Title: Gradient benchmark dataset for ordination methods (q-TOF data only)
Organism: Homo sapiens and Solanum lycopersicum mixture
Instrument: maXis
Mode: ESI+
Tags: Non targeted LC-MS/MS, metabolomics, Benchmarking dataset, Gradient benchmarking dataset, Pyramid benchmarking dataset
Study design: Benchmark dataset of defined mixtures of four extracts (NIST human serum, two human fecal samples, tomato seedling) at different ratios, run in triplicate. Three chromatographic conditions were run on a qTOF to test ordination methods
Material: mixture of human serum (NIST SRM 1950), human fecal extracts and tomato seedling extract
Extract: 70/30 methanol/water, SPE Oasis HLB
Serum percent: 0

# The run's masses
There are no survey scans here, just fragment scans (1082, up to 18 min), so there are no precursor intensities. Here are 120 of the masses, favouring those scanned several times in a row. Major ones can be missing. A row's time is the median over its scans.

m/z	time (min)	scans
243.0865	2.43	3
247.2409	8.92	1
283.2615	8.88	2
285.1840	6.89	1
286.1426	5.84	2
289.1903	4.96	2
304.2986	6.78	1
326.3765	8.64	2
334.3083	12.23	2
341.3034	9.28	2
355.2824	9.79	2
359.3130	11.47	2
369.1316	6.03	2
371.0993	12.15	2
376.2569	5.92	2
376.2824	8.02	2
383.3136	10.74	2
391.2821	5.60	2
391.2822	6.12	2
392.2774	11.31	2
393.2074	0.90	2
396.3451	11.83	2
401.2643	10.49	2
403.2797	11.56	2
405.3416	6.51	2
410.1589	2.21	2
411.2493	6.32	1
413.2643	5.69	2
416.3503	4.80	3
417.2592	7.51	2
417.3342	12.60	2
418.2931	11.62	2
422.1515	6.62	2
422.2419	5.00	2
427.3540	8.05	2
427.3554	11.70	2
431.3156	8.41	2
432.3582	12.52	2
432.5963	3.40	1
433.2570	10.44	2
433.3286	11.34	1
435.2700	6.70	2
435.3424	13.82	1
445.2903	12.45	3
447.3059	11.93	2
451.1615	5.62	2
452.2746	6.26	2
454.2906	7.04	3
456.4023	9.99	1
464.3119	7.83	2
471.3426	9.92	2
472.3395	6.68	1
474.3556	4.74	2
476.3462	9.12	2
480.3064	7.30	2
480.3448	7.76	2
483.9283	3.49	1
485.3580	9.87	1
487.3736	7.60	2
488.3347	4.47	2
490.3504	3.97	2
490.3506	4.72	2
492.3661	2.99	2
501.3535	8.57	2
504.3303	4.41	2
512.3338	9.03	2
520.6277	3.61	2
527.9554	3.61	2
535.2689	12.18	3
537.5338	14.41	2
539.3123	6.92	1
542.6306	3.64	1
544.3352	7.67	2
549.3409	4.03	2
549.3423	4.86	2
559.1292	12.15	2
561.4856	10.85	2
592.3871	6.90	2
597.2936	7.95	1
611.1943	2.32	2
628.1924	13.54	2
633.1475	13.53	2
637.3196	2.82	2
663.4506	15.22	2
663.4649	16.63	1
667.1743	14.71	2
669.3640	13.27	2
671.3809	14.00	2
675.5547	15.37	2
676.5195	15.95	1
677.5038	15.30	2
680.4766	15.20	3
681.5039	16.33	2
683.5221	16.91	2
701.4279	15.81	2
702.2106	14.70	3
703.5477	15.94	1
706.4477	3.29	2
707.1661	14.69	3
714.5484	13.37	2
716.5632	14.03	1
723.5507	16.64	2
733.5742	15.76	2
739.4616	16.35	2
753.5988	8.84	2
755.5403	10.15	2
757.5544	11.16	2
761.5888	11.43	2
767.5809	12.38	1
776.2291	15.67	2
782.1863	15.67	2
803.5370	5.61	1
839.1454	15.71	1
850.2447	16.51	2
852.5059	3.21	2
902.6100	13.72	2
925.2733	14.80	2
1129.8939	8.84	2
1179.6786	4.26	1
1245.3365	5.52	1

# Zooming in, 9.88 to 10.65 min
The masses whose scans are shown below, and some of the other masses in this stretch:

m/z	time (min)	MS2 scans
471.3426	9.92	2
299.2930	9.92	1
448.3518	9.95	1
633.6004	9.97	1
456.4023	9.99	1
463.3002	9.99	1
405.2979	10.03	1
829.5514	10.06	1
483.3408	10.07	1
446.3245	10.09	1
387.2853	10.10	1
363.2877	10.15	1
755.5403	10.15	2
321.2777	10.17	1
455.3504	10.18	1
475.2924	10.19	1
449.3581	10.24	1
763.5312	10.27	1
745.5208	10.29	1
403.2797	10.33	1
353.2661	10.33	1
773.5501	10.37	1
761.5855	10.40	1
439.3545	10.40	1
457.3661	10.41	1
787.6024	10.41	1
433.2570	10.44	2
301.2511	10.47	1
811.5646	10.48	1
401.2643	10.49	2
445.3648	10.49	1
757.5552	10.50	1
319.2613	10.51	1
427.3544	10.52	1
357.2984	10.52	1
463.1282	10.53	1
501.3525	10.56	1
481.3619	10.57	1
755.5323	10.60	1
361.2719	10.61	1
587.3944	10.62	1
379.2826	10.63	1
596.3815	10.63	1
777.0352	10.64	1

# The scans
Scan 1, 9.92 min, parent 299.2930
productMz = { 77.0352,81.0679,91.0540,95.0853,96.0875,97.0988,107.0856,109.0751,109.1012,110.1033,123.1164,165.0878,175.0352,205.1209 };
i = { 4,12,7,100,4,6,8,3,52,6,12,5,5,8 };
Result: C19H39O2+; most likely C19H38O2 as [M+H]+. No structure assigned.
Chance of each structure for C19H38O2 [M+H]+: 10% 10-hydroxynonadecan-2-one, CCCCCCCCCC(O)CCCCCCCC(C)=O; 3% 11-hydroxynonadecan-2-one, CCCCCCCCC(O)CCCCCCCCC(C)=O; 87% none of these
Annotated peaks: 123.1164: C9H15+; 109.1012: C8H13+; 107.0856: C8H11+; 95.0853: C7H11+

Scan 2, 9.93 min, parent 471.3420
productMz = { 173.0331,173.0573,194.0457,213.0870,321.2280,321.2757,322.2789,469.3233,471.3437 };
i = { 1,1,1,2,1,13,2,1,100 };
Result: Ion formula probably C30H47O4+. A better scan would help confirm this.

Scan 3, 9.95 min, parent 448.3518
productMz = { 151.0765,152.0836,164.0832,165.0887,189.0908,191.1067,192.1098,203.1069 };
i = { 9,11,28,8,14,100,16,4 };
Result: C26H46N3O3+ fits the precursor's mass; [M+H]+ of C26H45N3O3. Structure not assigned.
Annotated peaks: 203.1069: C13H15O2+; 191.1067: C12H15O2+; 189.0908: C12H13O2+; 164.0832: C10H12O2+•; 152.0836: C9H12O2+•

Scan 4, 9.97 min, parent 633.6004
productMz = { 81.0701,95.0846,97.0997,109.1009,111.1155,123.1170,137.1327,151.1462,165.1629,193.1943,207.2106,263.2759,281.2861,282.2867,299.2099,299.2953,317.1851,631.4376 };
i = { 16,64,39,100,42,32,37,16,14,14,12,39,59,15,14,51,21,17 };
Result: Ion formula probably C38H81O6+. Another ion of the same compound would help confirm this.
Annotated peaks: 299.2953: C19H39O2+; 207.2106: C15H27+; 193.1943: C14H25+; 165.1629: C12H21+; 137.1327: C10H17+; 123.1170: C9H15+; 109.1009: C8H13+; 95.0846: C7H11+; 81.0701: C6H9+

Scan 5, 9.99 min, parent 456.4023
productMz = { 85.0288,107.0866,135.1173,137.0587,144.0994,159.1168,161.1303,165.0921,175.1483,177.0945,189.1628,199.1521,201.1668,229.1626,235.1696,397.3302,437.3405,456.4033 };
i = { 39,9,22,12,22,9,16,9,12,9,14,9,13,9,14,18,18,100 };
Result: Ion formula probably C27H54NO4+.

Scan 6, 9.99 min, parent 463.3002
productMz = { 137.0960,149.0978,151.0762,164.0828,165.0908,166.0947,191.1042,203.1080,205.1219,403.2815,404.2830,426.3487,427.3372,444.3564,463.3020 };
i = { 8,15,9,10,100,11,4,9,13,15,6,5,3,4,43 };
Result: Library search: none. No confident formula. Losses from the precursor: C2H4O2 to 403.2815. Small ions: 137.0960 C9H13O+.

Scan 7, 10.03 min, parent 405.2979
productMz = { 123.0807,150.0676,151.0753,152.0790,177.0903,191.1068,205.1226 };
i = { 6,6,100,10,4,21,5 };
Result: Composition C25H41O4+; not identified further. Likely class: Prenol lipids.
Annotated peaks: 205.1226: C13H17O2+; 191.1068: C12H15O2+; 151.0753: C9H11O2+; 123.0807: C8H11O+

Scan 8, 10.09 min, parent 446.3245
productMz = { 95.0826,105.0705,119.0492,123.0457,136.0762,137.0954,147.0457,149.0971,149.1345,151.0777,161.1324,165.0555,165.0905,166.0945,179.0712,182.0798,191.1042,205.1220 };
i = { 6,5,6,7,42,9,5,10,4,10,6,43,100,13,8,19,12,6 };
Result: Composition C27H44NO4+; not identified further. Likely class: Carboxylic acids and derivatives. A better scan would help confirm this.
Annotated peaks: 205.1220: C13H17O2+; 165.0905: C10H13O2+; 161.1324: C12H17+; 137.0954: C9H13O+; 136.0762: C8H10NO+; 119.0492: C8H7O+; 105.0705: C8H9+

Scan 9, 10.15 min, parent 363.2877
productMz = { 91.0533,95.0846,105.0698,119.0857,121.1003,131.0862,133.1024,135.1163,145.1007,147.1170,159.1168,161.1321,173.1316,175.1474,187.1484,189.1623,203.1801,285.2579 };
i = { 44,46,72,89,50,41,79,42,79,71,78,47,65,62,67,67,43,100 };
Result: Level 3: related to the [M+H-H2O]+ ion of [12-hydroxy-6-(hydroxymethyl)-10-methyl-2-(4-methylpent-3-enyl)dodeca-2,6,10-trienyl] acetate, CC(=O)OCC(=CCCC(=CCCC(C)=CCO)CO)CCC=C(C)C, with +CH4 (+16.0313 Da). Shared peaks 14, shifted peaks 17. Ion formula C23H39O3+. The link is tentative.
Annotated peaks: 285.2579: C21H33+ (loss of C2H6O3); 203.1801: C15H23+ (loss of C8H16O3); 187.1484: C14H19+ (loss of C9H20O3); 175.1474: C13H19+ (loss of C10H20O3); 173.1316: C13H17+ (loss of C10H22O3); 161.1321: C12H17+; 159.1168: C12H15+; 147.1170: C11H15+; 145.1007: C11H13+; 135.1163: C10H15+; 131.0862: C10H11+; 121.1003: C9H13+; 119.0857: C9H11+; 105.0698: C8H9+; 95.0846: C7H11+; 91.0533: C7H7+

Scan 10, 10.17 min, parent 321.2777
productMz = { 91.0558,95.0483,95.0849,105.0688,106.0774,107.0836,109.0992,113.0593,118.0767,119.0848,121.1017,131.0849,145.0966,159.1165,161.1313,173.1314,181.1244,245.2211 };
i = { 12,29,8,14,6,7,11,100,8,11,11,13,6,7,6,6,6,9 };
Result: C21H37O2+; most likely C21H36O2 as [M+H]+. No structure assigned.
Annotated peaks: 173.1314: C13H17+; 159.1165: C12H15+; 131.0849: C10H11+; 121.1017: C9H13+; 119.0848: C9H11+; 113.0593: C6H9O2+; 105.0688: C8H9+; 95.0849: C7H11+; 95.0483: C6H7O+

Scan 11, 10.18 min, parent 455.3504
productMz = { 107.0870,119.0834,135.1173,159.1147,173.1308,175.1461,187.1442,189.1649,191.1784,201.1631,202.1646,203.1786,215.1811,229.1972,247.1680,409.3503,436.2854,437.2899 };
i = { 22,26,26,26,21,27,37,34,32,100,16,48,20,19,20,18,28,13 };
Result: C30H47O3+; most likely C30H46O3 as [M+H]+. No structure assigned.

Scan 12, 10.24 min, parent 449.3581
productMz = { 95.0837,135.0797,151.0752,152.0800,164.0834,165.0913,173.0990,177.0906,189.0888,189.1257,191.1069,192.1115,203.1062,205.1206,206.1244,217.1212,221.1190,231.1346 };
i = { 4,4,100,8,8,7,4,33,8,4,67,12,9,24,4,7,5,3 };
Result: C28H49O4+; most likely C28H48O4 as [M+H]+. No structure assigned. Likely class: Prenol lipids.
Annotated peaks: 217.1212: C14H17O2+; 203.1062: C13H15O2+; 191.1069: C12H15O2+; 177.0906: C11H13O2+; 165.0913: C10H13O2+; 151.0752: C9H11O2+

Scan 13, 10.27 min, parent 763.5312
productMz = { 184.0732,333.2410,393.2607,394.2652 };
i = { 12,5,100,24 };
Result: Ion formula probably C42H76NaO10+.
Annotated peaks: 393.2607: C21H38NaO5+

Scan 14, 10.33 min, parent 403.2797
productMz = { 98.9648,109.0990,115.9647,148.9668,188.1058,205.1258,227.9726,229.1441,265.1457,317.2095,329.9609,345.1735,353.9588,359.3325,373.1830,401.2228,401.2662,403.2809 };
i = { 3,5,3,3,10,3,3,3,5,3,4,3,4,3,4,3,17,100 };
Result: Composition C23H40NaO4+; not identified further. Another ion of the same compound would help confirm this.

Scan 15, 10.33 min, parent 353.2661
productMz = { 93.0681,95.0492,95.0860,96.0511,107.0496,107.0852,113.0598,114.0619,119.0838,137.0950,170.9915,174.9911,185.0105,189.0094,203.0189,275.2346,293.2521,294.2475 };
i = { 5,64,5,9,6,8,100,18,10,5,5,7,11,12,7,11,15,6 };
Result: Composition C21H37O4+; not identified further. A better scan would help confirm this.
Annotated peaks: 137.0950: C9H13O+; 113.0598: C6H9O2+; 107.0852: C8H11+; 107.0496: C7H7O+; 95.0860: C7H11+; 95.0492: C6H7O+

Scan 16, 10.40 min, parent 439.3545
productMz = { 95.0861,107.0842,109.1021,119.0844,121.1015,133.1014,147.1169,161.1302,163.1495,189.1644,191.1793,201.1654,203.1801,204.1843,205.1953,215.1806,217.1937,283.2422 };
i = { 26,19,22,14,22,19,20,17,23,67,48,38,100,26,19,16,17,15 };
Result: Composition C30H47O2+; not identified further. Likely class: Prenol lipids.
Annotated peaks: 283.2422: C21H31+ (loss of C9H16O2); 217.1937: C16H25+; 205.1953: C15H25+; 203.1801: C15H23+; 191.1793: C14H23+; 189.1644: C14H21+; 147.1169: C11H15+; 133.1014: C10H13+; 121.1015: C9H13+; 119.0844: C9H11+; 95.0861: C7H11+

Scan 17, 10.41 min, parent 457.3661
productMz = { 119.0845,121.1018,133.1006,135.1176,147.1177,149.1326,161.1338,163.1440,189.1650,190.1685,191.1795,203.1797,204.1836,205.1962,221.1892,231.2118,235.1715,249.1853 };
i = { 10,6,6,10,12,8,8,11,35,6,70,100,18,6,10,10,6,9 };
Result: Tentatively Oleanolic acid, CC1(C)CCC2(C(=O)O)CCC3(C)C(=CCC4C5(C)CCC(O)C(C)(C)C5CCC43C)C2C1 or a related isomer (C30H48O3, [M+H]+). Likely class: Prenol lipids.
Chance of each structure for C30H48O3 [M+H]+: 10% Oleanolic acid, CC1(C)CCC2(C(=O)O)CCC3(C)C(=CCC4C5(C)CCC(O)C(C)(C)C5CCC43C)C2C1; 10% Ursolic acid, CC1CCC2(C(=O)O)CCC3(C)C(=CCC4C5(C)CCC(O)C(C)(C)C5CCC43C)C2C1C; 7% Katonic acid, CC1(C(=O)O)CCC2(C)CCC3(C)C(=CCC4C5(C)CCC(O)C(C)(C)C5CCC43C)C2C1; 5% Ursolic acid (Malol), CC1CC(C(=O)O)C2CCC3(C)C(=CCC4C5(C)CCC(O)C(C)(C)C5CCC43C)C2C1C; 5% Oleanolic Acid (Caryophyllin), CC1(C)CC(C(=O)O)C2CCC3(C)C(=CCC4C5(C)CCC(O)C(C)(C)C5CCC43C)C2C1; 63% none of these
Annotated peaks: 249.1853: C16H25O2+; 221.1892: C15H25O+; 203.1797: C15H23+; 191.1795: C14H23+; 149.1326: C11H17+; 135.1176: C10H15+; 133.1006: C10H13+; 121.1018: C9H13+; 119.0845: C9H11+

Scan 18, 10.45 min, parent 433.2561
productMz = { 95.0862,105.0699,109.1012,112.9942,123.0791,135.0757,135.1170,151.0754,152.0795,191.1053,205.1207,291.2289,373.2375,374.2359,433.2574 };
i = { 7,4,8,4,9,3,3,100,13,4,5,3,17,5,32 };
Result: Ion formula probably C25H37O6+. A better scan would help confirm this.
Annotated peaks: 433.2574: C25H37O6+ (precursor); 373.2375: C23H33O4+ (loss of C2H4O2); 151.0754: C9H11O2+; 109.1012: C8H13+; 95.0862: C7H11+

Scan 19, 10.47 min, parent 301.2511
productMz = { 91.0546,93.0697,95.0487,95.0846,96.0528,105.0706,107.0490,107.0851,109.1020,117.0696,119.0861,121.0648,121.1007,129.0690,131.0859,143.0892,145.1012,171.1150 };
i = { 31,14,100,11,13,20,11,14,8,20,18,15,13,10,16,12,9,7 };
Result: Composition C21H33O+; not identified further.
Chance of each structure for C21H32O [M+H]+: 10% 2-[(1E,8Z,11Z)-heptadeca-1,8,11-trienyl]furan, CCCCCC=CCC=CCCCCCC=Cc1ccco1; 90% none of these
Annotated peaks: 145.1012: C11H13+ (loss of C10H20O); 131.0859: C10H11+ (loss of C11H22O); 129.0690: C10H9+ (loss of C11H24O); 121.1007: C9H13+ (loss of C12H20O); 121.0648: C8H9O+ (loss of C13H24); 119.0861: C9H11+ (loss of C12H22O); 117.0696: C9H9+ (loss of C12H24O); 109.1020: C8H13+ (loss of C13H20O); 107.0851: C8H11+ (loss of C13H22O); 107.0490: C7H7O+ (loss of C14H26); 105.0706: C8H9+ (loss of C13H24O); 95.0846: C7H11+; 95.0487: C6H7O+; 93.0697: C7H9+; 91.0546: C7H7+

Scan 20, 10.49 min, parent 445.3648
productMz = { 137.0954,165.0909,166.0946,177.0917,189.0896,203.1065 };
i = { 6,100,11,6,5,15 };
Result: Composition C29H49O3+; not identified further. Likely class: Prenol lipids.
Annotated peaks: 203.1065: C13H15O2+; 177.0917: C11H13O2+; 165.0909: C10H13O2+; 137.0954: C9H13O+

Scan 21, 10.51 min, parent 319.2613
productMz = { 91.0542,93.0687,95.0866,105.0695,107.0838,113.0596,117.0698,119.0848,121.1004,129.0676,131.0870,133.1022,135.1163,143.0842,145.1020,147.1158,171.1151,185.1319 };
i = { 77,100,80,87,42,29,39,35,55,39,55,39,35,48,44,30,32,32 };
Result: Composition C21H35O2+; not identified further. A better scan would help confirm this.

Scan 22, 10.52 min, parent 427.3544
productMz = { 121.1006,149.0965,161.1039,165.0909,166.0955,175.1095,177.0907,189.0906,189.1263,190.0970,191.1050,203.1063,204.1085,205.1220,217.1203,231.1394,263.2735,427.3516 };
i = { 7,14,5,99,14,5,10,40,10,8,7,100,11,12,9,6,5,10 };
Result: Composition C29H47O2+; not identified further. Likely class: Prenol lipids.
Chance of each structure: 14% CC(C)=CCCC(C)=CCCC(C)CCCC1(C)CCc2c(C)c(O)c(C)c(C)c2O1 as [M+H]+; 7% Cc1c(C)c2c(c(C)c1O)CC(=O)C(C)(CCCC(C)CCCC(C)CCCC(C)C)O2 as [M+H-H2O]+; 79% none of these
Annotated peaks: 427.3516: C29H47O2+ (precursor); 263.2735: C19H35+ (loss of C10H12O2); 205.1220: C13H17O2+; 203.1063: C13H15O2+; 189.1263: C13H17O+; 189.0906: C12H13O2+; 177.0907: C11H13O2+; 165.0909: C10H13O2+; 149.0965: C10H13O+; 121.1006: C9H13+

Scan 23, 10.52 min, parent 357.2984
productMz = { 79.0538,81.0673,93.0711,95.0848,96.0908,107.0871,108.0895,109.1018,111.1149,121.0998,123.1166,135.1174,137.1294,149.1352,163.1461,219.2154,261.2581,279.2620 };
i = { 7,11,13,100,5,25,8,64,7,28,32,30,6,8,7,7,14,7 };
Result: C21H41O4+; most likely C21H40O4 as [M+H]+. No structure assigned. Likely class: Glycerolipids. A better scan would help confirm this.
Annotated peaks: 261.2581: C19H33+; 135.1174: C10H15+; 123.1166: C9H15+; 109.1018: C8H13+; 95.0848: C7H11+; 79.0538: C6H7+

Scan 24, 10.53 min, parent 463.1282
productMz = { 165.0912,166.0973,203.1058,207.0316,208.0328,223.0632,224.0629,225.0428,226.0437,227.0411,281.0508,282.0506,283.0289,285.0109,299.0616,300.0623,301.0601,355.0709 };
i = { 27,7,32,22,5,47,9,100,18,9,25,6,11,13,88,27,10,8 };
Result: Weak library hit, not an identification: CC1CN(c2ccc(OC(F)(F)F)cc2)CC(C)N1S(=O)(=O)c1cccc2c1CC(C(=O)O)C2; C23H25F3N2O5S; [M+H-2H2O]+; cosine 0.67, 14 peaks. No confident formula.

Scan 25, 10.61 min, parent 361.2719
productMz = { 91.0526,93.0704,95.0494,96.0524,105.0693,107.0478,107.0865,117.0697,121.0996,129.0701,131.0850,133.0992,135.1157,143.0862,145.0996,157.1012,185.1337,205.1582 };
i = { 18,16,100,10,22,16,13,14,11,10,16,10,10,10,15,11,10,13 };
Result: Composition C23H37O3+; not identified further.
Annotated peaks: 205.1582: C14H21O+ (loss of C9H16O2); 157.1012: C12H13+; 143.0862: C11H11+; 135.1157: C10H15+; 131.0850: C10H11+; 129.0701: C10H9+; 117.0697: C9H9+; 105.0693: C8H9+; 95.0494: C6H7O+; 93.0704: C7H9+

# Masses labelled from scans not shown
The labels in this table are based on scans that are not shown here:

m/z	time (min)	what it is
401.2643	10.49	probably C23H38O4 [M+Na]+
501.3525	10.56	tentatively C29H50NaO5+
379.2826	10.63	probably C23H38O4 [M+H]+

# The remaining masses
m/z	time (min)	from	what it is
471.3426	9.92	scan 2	tentatively C30H47O4+
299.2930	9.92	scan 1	probably C19H38O2 [M+H]+
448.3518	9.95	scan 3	probably C26H45N3O3 [M+H]+
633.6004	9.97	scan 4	tentatively C38H81O6+
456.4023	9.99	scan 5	tentatively C27H54NO4+
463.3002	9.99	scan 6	unknown
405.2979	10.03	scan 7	C25H41O4+
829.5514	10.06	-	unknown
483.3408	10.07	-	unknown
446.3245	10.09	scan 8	probably C27H44NO4+
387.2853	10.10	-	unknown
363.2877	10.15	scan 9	C23H39O3+
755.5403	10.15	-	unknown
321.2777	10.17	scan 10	probably C21H36O2 [M+H]+
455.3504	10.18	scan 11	probably C30H46O3 [M+H]+
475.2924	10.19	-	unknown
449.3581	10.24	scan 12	probably C28H48O4 [M+H]+
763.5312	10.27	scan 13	tentatively C42H76NaO10+
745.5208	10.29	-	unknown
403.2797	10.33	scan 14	probably C23H40NaO4+
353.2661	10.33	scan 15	probably C21H37O4+
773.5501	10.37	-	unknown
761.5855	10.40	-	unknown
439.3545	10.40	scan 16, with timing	probably [M+H-H2O]+ of the molecule that gives 457.3661 (tentatively Oleanolic acid or an isomer)
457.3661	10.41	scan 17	tentatively Oleanolic acid or an isomer, C30H48O3 [M+H]+
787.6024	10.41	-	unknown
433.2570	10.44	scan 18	tentatively C25H37O6+
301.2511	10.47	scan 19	C21H33O+
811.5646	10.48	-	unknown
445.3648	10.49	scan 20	C29H49O3+
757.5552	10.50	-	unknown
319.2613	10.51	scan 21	probably C21H35O2+
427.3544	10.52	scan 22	C29H47O2+
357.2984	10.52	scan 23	probably C21H40O4 [M+H]+
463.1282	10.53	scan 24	unknown
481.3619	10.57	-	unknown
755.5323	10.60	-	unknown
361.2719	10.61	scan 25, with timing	probably [M+H-H2O]+ of the molecule that gives 379.2826 (C23H38O4)
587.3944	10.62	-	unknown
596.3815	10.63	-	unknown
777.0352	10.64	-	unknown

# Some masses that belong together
- At 10.41 min, 2 masses probably come from one molecule, tentatively Oleanolic acid or an isomer (C30H48O3): 457.3661 [M+H]+ and 439.3545 [M+H-H2O]+.
- At 10.63 min, 2 masses probably come from one molecule, C23H38O4: 379.2826 [M+H]+ and 361.2719 [M+H-H2O]+.